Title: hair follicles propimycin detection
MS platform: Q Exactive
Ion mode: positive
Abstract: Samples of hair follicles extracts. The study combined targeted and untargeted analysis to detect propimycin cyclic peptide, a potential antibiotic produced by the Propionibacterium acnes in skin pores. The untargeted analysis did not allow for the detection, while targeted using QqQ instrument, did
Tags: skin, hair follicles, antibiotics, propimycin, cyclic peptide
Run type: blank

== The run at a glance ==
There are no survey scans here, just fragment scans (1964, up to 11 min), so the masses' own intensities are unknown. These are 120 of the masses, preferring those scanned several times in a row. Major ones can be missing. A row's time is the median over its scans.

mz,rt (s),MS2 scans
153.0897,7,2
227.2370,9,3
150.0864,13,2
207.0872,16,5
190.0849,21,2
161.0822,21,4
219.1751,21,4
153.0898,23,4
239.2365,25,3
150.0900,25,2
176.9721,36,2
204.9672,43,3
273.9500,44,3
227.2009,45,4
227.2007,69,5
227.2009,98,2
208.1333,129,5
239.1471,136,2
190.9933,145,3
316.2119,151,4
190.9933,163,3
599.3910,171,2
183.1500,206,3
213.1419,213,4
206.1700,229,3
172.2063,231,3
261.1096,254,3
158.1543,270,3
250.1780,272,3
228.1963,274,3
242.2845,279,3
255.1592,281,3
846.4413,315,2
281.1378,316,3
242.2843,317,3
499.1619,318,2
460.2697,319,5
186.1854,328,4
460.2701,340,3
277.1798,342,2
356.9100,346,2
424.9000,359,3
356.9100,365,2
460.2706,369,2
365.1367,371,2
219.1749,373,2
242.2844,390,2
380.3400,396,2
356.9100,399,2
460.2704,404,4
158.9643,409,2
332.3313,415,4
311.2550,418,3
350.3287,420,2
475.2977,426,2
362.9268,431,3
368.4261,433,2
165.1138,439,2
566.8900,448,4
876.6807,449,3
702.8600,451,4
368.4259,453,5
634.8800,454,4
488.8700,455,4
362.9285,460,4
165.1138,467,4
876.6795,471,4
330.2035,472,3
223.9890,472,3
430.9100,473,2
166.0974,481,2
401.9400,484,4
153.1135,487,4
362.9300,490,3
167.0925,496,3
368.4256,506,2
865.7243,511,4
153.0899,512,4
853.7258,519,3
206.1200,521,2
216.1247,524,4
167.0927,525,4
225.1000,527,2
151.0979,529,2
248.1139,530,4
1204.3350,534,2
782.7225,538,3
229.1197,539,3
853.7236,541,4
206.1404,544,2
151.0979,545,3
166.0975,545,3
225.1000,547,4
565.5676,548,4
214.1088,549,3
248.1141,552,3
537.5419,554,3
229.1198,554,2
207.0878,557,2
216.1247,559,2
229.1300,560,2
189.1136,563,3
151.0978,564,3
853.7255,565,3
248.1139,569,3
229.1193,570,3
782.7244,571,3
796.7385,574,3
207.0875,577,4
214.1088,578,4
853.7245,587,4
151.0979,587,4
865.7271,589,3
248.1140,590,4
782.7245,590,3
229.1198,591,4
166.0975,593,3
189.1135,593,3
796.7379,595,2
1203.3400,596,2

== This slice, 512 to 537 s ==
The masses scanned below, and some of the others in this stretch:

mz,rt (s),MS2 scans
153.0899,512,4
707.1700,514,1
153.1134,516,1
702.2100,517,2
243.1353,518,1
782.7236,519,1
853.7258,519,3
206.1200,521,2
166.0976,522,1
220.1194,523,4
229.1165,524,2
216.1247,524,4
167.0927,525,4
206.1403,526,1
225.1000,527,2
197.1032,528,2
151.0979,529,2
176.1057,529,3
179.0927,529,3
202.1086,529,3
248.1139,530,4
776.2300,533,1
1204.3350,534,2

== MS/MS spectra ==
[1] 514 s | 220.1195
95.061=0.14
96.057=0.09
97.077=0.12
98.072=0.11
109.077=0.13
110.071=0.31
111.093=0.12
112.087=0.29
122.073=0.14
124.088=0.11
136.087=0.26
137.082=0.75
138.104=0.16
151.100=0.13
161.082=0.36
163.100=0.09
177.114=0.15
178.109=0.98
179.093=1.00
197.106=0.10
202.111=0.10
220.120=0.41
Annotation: Ion formula C10H14N5O+; adduct and structure open. Confidence 0.99.
Peaks: m/z 95.061 C5H7N2+ loss of C5H7N3O; m/z 96.057 C4H6N3+ loss of C6H8N2O; m/z 97.077 C5H9N2+ loss of C5H5N3O; m/z 98.072 C4H8N3+ loss of C6H6N2O; m/z 109.077 C6H9N2+ loss of C4H5N3O; m/z 110.071 C5H8N3+ loss of C5H6N2O; m/z 111.093 C6H11N2+ loss of C4H3N3O; m/z 112.087 C5H10N3+ loss of C5H4N2O; m/z 136.087 C7H10N3+ loss of C3H4N2O; m/z 137.082 C6H9N4+ loss of C4H5NO; m/z 161.082 C8H9N4+ loss of C2H5NO; m/z 178.109 C8H12N5+ loss of C2H2O; m/z 179.093 C8H11N4O+ loss of C2H3N; m/z 220.120 precursor

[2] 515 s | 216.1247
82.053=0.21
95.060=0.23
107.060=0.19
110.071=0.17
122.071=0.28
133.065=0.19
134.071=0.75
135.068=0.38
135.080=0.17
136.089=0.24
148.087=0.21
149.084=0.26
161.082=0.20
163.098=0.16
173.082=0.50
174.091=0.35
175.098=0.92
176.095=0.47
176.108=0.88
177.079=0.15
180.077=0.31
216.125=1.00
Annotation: No formula scored well. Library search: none.

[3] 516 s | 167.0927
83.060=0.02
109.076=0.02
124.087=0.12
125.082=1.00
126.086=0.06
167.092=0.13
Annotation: C7H11N4O+; most likely C7H10N4O as [M+H]+. No structure assigned. Confidence 0.95. Class: Organonitrogen compounds.
Candidates for C7H10N4O [M+H]+, with the chance of each: 6% CC(=O)Nc1nc(C)nc(C)n1 (in silico); 5% CC(=O)Nc1nnc(C)c(C)n1 (in silico); 4% N-[6-(methylamino)pyrimidin-4-yl]acetamide, CNc1cc(NC(C)=O)ncn1; 85% none of these
Peaks: m/z 124.087 C6H10N3+ loss of HNCO; m/z 125.082 C5H9N4+ loss of C2H2O; m/z 167.092 precursor

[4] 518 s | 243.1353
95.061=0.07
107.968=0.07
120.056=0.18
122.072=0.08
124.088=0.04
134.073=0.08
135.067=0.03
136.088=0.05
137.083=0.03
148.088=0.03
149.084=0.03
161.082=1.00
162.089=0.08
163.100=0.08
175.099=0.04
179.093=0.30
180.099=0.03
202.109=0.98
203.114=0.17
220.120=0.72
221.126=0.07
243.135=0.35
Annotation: Ion formula C12H15N6+; adduct and structure open. Another ion of the same compound would help confirm this. Confidence 0.97.
Peaks: m/z 95.061 C5H7N2+ loss of C7H8N4; m/z 120.056 C6H6N3+ loss of C6H9N3; m/z 122.072 C6H8N3+ loss of C6H7N3; m/z 134.073 C7H8N3+ loss of C5H7N3; m/z 136.088 C7H10N3+ loss of C5H5N3; m/z 161.082 C8H9N4+ loss of C4H6N2; m/z 202.109 C10H12N5+ loss of C2H3N; m/z 243.135 precursor

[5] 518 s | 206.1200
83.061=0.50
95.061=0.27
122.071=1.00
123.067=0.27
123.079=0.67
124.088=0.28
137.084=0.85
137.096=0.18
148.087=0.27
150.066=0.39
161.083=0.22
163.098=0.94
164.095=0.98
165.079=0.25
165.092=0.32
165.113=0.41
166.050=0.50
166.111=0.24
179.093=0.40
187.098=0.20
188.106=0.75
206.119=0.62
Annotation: No formula scored well. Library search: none.

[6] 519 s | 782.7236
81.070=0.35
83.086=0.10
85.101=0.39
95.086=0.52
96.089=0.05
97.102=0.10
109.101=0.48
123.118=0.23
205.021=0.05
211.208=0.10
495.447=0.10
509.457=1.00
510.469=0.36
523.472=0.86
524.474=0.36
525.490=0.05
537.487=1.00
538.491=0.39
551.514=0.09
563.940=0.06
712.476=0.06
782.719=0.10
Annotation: [M+NH4]+ of TG 45:0, C48H92O6 (rule-based lipid annotation).
Peaks: m/z 81.070 C6H9+; m/z 83.086 C6H11+; m/z 85.101 C6H13+; m/z 95.086 C7H11+; m/z 97.102 C7H13+; m/z 109.101 C8H13+; m/z 123.118 C9H15+; m/z 211.208 C14H27O+; m/z 509.457 C32H61O4+; m/z 523.472 C33H63O4+; m/z 525.490 C33H65O4+; m/z 537.487 C34H65O4+; m/z 782.719 precursor

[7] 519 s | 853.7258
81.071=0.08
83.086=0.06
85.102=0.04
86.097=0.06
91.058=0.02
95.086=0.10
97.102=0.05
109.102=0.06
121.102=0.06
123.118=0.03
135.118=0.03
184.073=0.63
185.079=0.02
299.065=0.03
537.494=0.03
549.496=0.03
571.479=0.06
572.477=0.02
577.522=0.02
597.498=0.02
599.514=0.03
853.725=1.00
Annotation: Small ions: 135.118 C10H15+, 121.102 C9H13+, 109.102 C8H13+, 97.102 C7H13+, 86.097 C5H12N+, 85.102 C6H13+, 83.086 C6H11+, 81.071 C6H9+. No formula scored well. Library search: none.

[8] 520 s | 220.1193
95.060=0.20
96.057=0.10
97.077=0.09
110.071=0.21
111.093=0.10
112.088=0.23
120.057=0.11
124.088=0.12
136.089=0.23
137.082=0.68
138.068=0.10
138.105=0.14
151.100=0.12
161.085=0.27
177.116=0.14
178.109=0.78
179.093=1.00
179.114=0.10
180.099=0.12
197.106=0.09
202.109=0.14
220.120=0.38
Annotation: Ion formula probably C10H14N5O+. Confidence 0.88.
Peaks: m/z 95.060 C5H7N2+ loss of C5H7N3O; m/z 96.057 C4H6N3+ loss of C6H8N2O; m/z 97.077 C5H9N2+ loss of C5H5N3O; m/z 110.071 C5H8N3+ loss of C5H6N2O; m/z 111.093 C6H11N2+ loss of C4H3N3O; m/z 137.082 C6H9N4+ loss of C4H5NO; m/z 138.068 C6H8N3O+ loss of C4H6N2; m/z 178.109 C8H12N5+ loss of C2H2O; m/z 179.093 C8H11N4O+ loss of C2H3N; m/z 202.109 C10H12N5+ loss of H2O; m/z 220.120 precursor

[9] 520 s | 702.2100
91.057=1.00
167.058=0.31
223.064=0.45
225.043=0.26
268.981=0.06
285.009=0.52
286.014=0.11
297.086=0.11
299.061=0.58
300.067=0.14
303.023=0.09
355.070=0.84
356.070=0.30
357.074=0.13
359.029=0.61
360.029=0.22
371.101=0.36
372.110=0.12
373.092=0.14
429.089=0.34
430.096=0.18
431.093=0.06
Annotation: Likely siloxane background ion. Confidence 0.95.

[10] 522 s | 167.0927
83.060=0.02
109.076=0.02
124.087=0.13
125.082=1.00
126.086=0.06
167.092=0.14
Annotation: C7H11N4O+; most likely C7H10N4O as [M+H]+. No structure assigned. Confidence 0.95. Class: Organonitrogen compounds.
Candidates for C7H10N4O [M+H]+, with the chance of each: 6% CC(=O)Nc1nc(C)nc(C)n1 (in silico); 5% CC(=O)Nc1nnc(C)c(C)n1 (in silico); 4% N-[6-(methylamino)pyrimidin-4-yl]acetamide, CNc1cc(NC(C)=O)ncn1; 85% none of these
Peaks: m/z 124.087 C6H10N3+ loss of HNCO; m/z 125.082 C5H9N4+ loss of C2H2O; m/z 167.092 precursor

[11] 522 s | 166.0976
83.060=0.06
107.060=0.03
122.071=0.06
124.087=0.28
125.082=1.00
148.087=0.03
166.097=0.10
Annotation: C8H12N3O+; most likely C8H11N3O as [M+H]+. No structure assigned. A better scan would help confirm this. Confidence 0.80.
Candidates for C8H11N3O [M+H]+, with the chance of each: 7% N-(2,5-dimethylpyrimidin-4-yl)acetamide, CC(=O)Nc1nc(C)ncc1C (in silico); 3% CC(=O)Nc1cnc(C)nc1C (in silico); 3% CC(=O)Nc1nc(C)cnc1C (in silico); 87% none of these
Peaks: m/z 83.060 C4H7N2+ loss of C4H5NO; m/z 122.071 C6H8N3+ loss of C2H4O; m/z 124.087 C6H10N3+ loss of C2H2O; m/z 166.097 precursor

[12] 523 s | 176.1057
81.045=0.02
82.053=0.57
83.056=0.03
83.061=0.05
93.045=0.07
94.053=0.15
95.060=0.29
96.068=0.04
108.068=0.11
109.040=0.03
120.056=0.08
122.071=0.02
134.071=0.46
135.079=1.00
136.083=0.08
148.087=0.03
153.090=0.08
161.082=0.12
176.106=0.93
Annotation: Ion formula probably C11H14NO+. Another ion of the same compound would help confirm this. Confidence 0.58.
Peaks: m/z 135.079 C9H11O+ loss of C2H3N; m/z 176.106 precursor

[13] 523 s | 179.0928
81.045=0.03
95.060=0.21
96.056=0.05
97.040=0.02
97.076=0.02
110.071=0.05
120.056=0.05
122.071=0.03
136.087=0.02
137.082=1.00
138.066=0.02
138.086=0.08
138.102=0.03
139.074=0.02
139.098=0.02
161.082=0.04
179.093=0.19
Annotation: C8H11N4O+; most likely C8H10N4O as [M+H]+. No structure assigned. Confidence 0.83.
Peaks: m/z 95.060 C5H7N2+ loss of C3H4N2O; m/z 96.056 C4H6N3+ loss of C4H5NO; m/z 110.071 C5H8N3+ loss of C3H3NO; m/z 120.056 C6H6N3+ loss of C2H5NO; m/z 137.082 C6H9N4+ loss of C2H2O; m/z 179.093 precursor

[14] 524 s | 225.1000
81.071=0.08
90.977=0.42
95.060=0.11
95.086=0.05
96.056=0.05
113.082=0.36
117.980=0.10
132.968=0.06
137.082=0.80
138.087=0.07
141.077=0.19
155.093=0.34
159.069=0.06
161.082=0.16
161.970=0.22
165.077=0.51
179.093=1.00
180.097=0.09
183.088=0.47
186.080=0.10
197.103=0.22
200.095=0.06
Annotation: C9H13N4O3+; most likely C9H12N4O3 as [M+H]+. No structure assigned. Confidence 0.76.
Peaks: m/z 81.071 C6H9+ loss of C3H4N4O3; m/z 95.060 C5H7N2+ loss of C4H6N2O3; m/z 95.086 C7H11+ loss of C2H2N4O3; m/z 96.056 C4H6N3+ loss of C5H7NO3; m/z 113.082 C4H9N4+ loss of C5H4O3; m/z 137.082 C6H9N4+ loss of C3H4O3; m/z 141.077 C5H9N4O+ loss of C4H4O2; m/z 155.093 C6H11N4O+ loss of C3H2O2; m/z 161.082 C8H9N4+ loss of CH2O2 + H2O; m/z 165.077 C7H9N4O+ loss of C2H4O2; m/z 179.093 C8H11N4O+ loss of CH2O2; m/z 183.088 C7H11N4O2+ loss of C2H2O; m/z 197.103 C8H13N4O2+ loss of CO

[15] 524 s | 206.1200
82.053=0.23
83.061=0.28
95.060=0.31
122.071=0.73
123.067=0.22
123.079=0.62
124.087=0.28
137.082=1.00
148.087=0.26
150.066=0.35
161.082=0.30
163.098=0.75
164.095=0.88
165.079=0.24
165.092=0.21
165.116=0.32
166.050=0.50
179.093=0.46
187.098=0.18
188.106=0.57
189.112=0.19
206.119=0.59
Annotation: No formula scored well. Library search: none.

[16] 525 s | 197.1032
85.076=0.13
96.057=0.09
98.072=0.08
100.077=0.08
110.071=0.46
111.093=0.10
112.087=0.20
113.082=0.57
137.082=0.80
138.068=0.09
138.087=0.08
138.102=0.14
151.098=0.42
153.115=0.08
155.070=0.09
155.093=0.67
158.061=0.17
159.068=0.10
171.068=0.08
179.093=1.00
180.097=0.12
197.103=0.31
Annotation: C8H13N4O2+; most likely C8H12N4O2 as [M+H]+. No structure assigned. Confidence 0.87.
Peaks: m/z 85.076 C4H9N2+ loss of C4H4N2O2; m/z 96.057 C4H6N3+ loss of C4H7NO2; m/z 98.072 C4H8N3+ loss of C4H5NO2; m/z 100.077 C5H10NO+ loss of C3H3N3O; m/z 110.071 C5H8N3+ loss of C3H5NO2; m/z 111.093 C6H11N2+ loss of C2H2N2O2; m/z 112.087 C5H10N3+ loss of C3H3NO2; m/z 113.082 C4H9N4+ loss of C4H4O2; m/z 137.082 C6H9N4+ loss of C2H4O2; m/z 138.102 C7H12N3+ loss of CHNO2; m/z 151.098 C7H11N4+ loss of CH2O2; m/z 153.115 C7H13N4+ loss of CO2; m/z 155.093 C6H11N4O+ loss of C2H2O; m/z 179.093 C8H11N4O+ loss of H2O; m/z 197.103 precursor

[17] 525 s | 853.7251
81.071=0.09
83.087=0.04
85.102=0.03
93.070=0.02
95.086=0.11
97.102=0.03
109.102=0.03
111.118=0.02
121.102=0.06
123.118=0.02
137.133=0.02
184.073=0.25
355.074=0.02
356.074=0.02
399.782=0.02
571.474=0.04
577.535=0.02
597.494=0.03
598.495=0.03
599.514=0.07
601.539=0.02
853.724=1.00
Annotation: Small ions: 137.133 C10H17+, 123.118 C9H15+, 121.102 C9H13+, 111.118 C8H15+, 109.102 C8H13+, 97.102 C7H13+, 85.102 C6H13+, 83.087 C6H11+, 81.071 C6H9+. No formula scored well. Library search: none.

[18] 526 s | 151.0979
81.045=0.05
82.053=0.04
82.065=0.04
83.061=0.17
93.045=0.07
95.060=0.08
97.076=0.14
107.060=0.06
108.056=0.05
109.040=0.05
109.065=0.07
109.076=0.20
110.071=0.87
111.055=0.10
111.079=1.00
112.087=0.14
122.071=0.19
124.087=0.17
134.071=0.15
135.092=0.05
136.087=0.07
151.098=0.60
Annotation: Ion formula C7H11N4+; adduct and structure open. Confidence 0.99.
Peaks: m/z 81.045 C4H5N2+ loss of C3H6N2; m/z 82.065 C5H8N+ loss of C2H3N3; m/z 83.061 C4H7N2+ loss of C3H4N2; m/z 93.045 C5H5N2+ loss of C2H6N2; m/z 95.060 C5H7N2+ loss of C2H4N2; m/z 97.076 C5H9N2+ loss of C2H2N2; m/z 107.060 C6H7N2+ loss of CH4N2; m/z 108.056 C5H6N3+ loss of C2H5N; m/z 109.076 C6H9N2+ loss of CH2N2; m/z 110.071 C5H8N3+ loss of C2H3N; m/z 112.087 C5H10N3+ loss of C2HN; m/z 122.071 C6H8N3+ loss of CH3N; m/z 124.087 C6H10N3+ loss of HCN; m/z 134.071 C7H8N3+ loss of NH3; m/z 151.098 precursor

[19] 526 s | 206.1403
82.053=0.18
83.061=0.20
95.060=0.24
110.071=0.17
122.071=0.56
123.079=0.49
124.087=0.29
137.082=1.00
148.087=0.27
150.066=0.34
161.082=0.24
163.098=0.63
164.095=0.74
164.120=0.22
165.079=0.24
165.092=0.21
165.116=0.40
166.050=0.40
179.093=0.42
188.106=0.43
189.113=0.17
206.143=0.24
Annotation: Ion formula probably C10H16N5+. This spectrum alone may not be enough to confirm it. Confidence 0.68.
Peaks: m/z 83.061 C4H7N2+ loss of C6H9N3; m/z 95.060 C5H7N2+ loss of C5H9N3; m/z 110.071 C5H8N3+ loss of C5H8N2; m/z 122.071 C6H8N3+ loss of C4H8N2; m/z 124.087 C6H10N3+ loss of C4H6N2; m/z 137.082 C6H9N4+ loss of C4H7N; m/z 148.087 C8H10N3+ loss of C2H6N2; m/z 161.082 C8H9N4+ loss of C2H7N; m/z 163.098 C8H11N4+ loss of C2H5N; m/z 189.113 C10H13N4+ loss of NH3

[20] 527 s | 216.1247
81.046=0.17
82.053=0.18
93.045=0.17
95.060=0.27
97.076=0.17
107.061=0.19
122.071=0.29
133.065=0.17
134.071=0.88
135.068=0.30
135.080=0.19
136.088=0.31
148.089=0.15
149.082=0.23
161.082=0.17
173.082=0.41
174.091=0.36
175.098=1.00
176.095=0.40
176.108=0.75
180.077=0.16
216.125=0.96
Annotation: Small ions: 81.046 C4H5N2+. No formula scored well. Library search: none.

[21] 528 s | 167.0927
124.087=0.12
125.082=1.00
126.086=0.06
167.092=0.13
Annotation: C7H11N4O+; most likely C7H10N4O as [M+H]+. No structure assigned. Confidence 0.95. Class: Organonitrogen compounds.
Candidates for C7H10N4O [M+H]+, with the chance of each: 6% CC(=O)Nc1nc(C)nc(C)n1 (in silico); 5% CC(=O)Nc1nnc(C)c(C)n1 (in silico); 4% N-[6-(methylamino)pyrimidin-4-yl]acetamide, CNc1cc(NC(C)=O)ncn1; 85% none of these
Peaks: m/z 124.087 C6H10N3+ loss of HNCO; m/z 125.082 C5H9N4+ loss of C2H2O; m/z 167.092 precursor

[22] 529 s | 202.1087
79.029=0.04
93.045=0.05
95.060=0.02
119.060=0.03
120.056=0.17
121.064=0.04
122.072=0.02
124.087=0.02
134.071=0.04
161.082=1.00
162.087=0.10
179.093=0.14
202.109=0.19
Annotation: Ion formula C10H12N5+; adduct and structure open. Confidence 0.99.
Peaks: m/z 79.029 C4H3N2+ loss of C6H9N3; m/z 93.045 C5H5N2+ loss of C5H7N3; m/z 120.056 C6H6N3+ loss of C4H6N2; m/z 161.082 C8H9N4+ loss of C2H3N; m/z 202.109 precursor

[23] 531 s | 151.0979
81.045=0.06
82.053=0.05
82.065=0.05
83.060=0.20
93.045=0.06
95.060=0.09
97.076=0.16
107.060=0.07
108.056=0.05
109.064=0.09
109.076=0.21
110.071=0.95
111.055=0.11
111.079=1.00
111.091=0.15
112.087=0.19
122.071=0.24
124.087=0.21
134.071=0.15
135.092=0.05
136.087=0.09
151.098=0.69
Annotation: Ion formula C7H11N4+; adduct and structure open. Confidence 0.99.
Peaks: m/z 81.045 C4H5N2+ loss of C3H6N2; m/z 82.065 C5H8N+ loss of C2H3N3; m/z 83.060 C4H7N2+ loss of C3H4N2; m/z 93.045 C5H5N2+ loss of C2H6N2; m/z 95.060 C5H7N2+ loss of C2H4N2; m/z 97.076 C5H9N2+ loss of C2H2N2; m/z 107.060 C6H7N2+ loss of CH4N2; m/z 108.056 C5H6N3+ loss of C2H5N; m/z 109.076 C6H9N2+ loss of CH2N2; m/z 110.071 C5H8N3+ loss of C2H3N; m/z 111.091 C6H11N2+ loss of CN2; m/z 112.087 C5H10N3+ loss of C2HN; m/z 122.071 C6H8N3+ loss of CH3N; m/z 124.087 C6H10N3+ loss of HCN; m/z 134.071 C7H8N3+ loss of NH3; m/z 151.098 precursor

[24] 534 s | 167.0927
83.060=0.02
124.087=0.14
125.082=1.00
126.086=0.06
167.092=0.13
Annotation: C7H11N4O+; most likely C7H10N4O as [M+H]+. No structure assigned. Confidence 0.95. Class: Organonitrogen compounds.
Candidates for C7H10N4O [M+H]+, with the chance of each: 6% CC(=O)Nc1nc(C)nc(C)n1 (in silico); 5% CC(=O)Nc1nnc(C)c(C)n1 (in silico); 4% N-[6-(methylamino)pyrimidin-4-yl]acetamide, CNc1cc(NC(C)=O)ncn1; 85% none of these
Peaks: m/z 124.087 C6H10N3+ loss of HNCO; m/z 125.082 C5H9N4+ loss of C2H2O; m/z 167.092 precursor

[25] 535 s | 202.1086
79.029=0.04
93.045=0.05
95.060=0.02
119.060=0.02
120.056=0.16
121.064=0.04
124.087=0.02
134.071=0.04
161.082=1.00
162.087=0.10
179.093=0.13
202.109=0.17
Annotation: Ion formula C10H12N5+; adduct and structure open. Confidence 0.99.
Peaks: m/z 79.029 C4H3N2+ loss of C6H9N3; m/z 93.045 C5H5N2+ loss of C5H7N3; m/z 120.056 C6H6N3+ loss of C4H6N2; m/z 161.082 C8H9N4+ loss of C2H3N; m/z 202.109 precursor

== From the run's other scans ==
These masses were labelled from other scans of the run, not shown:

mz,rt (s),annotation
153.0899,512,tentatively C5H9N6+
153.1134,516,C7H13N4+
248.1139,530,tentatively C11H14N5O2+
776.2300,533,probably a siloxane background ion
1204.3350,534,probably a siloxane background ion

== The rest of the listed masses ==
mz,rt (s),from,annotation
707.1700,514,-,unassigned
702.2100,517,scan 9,probably a siloxane background ion
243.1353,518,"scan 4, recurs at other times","probably C12H15N6+ (perhaps background, or a peak's tail)"
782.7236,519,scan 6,"TG 45:0, C48H92O6 [M+NH4]+"
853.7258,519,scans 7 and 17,unassigned
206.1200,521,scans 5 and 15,unassigned
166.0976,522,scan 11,probably C8H11N3O [M+H]+
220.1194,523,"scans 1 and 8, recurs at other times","C10H14N5O+ (perhaps background, or a peak's tail)"
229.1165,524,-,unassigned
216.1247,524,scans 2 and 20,unassigned
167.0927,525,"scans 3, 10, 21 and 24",probably C7H10N4O [M+H]+
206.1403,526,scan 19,tentatively C10H16N5+
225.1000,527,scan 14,probably C9H12N4O3 [M+H]+
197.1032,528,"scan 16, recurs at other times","probably C8H12N4O2 [M+H]+ (perhaps background, or a peak's tail)"
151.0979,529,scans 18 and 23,C7H11N4+
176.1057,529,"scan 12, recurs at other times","tentatively C11H14NO+ (perhaps background, or a peak's tail)"
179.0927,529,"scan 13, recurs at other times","probably C8H10N4O [M+H]+ (perhaps background, or a peak's tail)"
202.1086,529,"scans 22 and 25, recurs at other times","C10H12N5+ (perhaps background, or a peak's tail)"